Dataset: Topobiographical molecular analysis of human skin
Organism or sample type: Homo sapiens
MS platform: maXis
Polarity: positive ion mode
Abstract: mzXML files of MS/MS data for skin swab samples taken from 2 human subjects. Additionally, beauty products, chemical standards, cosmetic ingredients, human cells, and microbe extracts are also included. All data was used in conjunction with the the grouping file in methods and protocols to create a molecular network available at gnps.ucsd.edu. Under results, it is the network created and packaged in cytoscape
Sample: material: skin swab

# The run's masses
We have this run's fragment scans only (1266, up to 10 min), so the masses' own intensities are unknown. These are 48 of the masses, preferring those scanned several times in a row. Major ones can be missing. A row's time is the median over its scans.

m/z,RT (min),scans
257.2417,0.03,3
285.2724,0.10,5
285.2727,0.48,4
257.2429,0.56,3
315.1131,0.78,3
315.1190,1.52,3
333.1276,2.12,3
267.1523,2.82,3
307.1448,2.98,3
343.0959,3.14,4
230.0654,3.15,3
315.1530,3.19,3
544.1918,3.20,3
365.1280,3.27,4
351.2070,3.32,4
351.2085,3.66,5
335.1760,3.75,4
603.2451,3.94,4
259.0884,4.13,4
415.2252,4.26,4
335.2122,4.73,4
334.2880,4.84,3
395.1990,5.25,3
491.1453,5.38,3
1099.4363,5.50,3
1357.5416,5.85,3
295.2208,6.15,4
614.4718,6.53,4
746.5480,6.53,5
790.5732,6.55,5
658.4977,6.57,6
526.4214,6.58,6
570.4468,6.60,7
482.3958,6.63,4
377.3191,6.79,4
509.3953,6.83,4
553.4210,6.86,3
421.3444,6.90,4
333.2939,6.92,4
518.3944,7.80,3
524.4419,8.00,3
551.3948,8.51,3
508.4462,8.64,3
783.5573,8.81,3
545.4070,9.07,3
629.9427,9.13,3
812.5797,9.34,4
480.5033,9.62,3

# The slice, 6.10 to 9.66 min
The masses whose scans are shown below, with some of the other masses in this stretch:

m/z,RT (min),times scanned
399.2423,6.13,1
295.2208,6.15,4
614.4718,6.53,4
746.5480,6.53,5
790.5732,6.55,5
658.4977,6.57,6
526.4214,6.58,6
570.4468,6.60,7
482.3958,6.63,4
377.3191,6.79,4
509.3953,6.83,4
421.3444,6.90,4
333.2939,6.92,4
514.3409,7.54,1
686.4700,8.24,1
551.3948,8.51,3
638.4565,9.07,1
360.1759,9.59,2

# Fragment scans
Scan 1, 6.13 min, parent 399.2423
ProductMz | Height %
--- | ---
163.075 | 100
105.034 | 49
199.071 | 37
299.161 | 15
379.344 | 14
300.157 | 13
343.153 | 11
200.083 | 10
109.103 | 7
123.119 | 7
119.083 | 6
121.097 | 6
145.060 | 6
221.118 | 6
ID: Ion C18H39O7S+, likely [M+H]+ of C18H38O7S; structure open. Likely class: Organic sulfuric acids and derivatives. This scan alone may not settle the call.
Possible structures for C18H38O7S [M+H]+ (probability):
  2-[2-(2-dodecoxyethoxy)ethoxy]ethyl hydrogen sulfate, CCCCCCCCCCCCOCCOCCOCCOS(=O)(=O)O (45%)
  something else (55%)

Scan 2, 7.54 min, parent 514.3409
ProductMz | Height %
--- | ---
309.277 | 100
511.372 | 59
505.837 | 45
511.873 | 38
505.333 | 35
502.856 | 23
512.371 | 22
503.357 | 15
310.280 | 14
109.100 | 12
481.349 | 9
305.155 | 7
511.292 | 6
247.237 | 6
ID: Ion formula probably C24H52NO8S+. Another ion of the same compound would help confirm this.

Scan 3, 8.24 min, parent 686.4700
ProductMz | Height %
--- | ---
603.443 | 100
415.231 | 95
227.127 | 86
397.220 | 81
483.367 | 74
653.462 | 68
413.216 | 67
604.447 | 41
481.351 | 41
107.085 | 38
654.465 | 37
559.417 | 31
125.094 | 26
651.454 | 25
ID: Ion formula probably C33H68NO13+. This spectrum alone may not be enough to confirm it.

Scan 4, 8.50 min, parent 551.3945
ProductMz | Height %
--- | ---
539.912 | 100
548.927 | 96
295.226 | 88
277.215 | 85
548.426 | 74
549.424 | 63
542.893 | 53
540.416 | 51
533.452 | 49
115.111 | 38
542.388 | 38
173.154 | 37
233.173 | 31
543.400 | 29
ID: Ion formula probably C30H56NaO7+. Another ion of the same compound would help confirm this.

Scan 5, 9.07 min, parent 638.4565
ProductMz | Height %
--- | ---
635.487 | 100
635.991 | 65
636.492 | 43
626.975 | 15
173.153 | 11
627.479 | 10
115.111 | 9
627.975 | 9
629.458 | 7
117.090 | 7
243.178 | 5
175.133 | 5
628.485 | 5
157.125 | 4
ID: Ion formula probably C34H65NNaO8+. Another ion of the same compound would help confirm this.

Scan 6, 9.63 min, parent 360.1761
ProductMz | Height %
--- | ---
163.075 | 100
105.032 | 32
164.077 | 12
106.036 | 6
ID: Assigned ions: 163.075 C10H11O2+, 105.032 C7H5O+. [M+NH4]+ of C20H22O5; probably Di(propylene glycol) dibenzoate, CC(COCC(C)OC(=O)c1ccccc1)OC(=O)c1ccccc1 or a near isomer. Likely class: Benzene and substituted derivatives.
Possible structures for C20H22O5 [M+NH4]+ (probability):
  Di(propylene glycol) dibenzoate, CC(COCC(C)OC(=O)c1ccccc1)OC(=O)c1ccccc1 (34%)
  2-(2-benzoyloxypropoxy)propyl benzoate, CC(COC(=O)c1ccccc1)OCC(C)OC(=O)c1ccccc1 (14%)
  2-(1-benzoyloxypropan-2-yloxy)propyl benzoate, CC(COC(=O)c1ccccc1)OC(C)COC(=O)c1ccccc1 (6%)
  3-(3-benzoyloxypropoxy)propyl benzoate, O=C(OCCCOCCCOC(=O)c1ccccc1)c1ccccc1 (4%)
  something else (42%)

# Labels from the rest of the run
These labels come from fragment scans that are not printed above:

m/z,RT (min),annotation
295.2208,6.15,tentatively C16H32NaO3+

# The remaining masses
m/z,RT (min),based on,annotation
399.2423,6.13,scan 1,probably C18H38O7S [M+H]+
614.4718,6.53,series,"probably a PEG-type polymer or detergent, in a series 44.026 Da apart in neutral mass"
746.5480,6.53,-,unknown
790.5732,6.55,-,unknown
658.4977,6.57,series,"probably a PEG-type polymer or detergent, in a series 44.026 Da apart in neutral mass"
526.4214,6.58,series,"probably a PEG-type polymer or detergent, in a series 44.026 Da apart in neutral mass"
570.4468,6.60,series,"probably a PEG-type polymer or detergent, in a series 44.026 Da apart in neutral mass"
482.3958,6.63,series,"probably a PEG-type polymer or detergent, in a series 44.026 Da apart in neutral mass"
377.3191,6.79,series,"probably a PEG-type polymer or detergent, in a series 44.026 Da apart in neutral mass"
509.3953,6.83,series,"probably a PEG-type polymer or detergent, in a series 44.026 Da apart in neutral mass"
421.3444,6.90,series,"probably a PEG-type polymer or detergent, in a series 44.026 Da apart in neutral mass"
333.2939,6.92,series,"probably a PEG-type polymer or detergent, in a series 44.026 Da apart in neutral mass"
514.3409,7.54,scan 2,tentatively C24H52NO8S+
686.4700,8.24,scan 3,tentatively C33H68NO13+
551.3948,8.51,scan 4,tentatively C30H56NaO7+
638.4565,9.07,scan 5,tentatively C34H65NNaO8+
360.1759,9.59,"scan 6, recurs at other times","likely Di(propylene glycol) dibenzoate or an isomer, C20H22O5 [M+NH4]+, usually a lab contaminant (perhaps background, or a peak's tail)"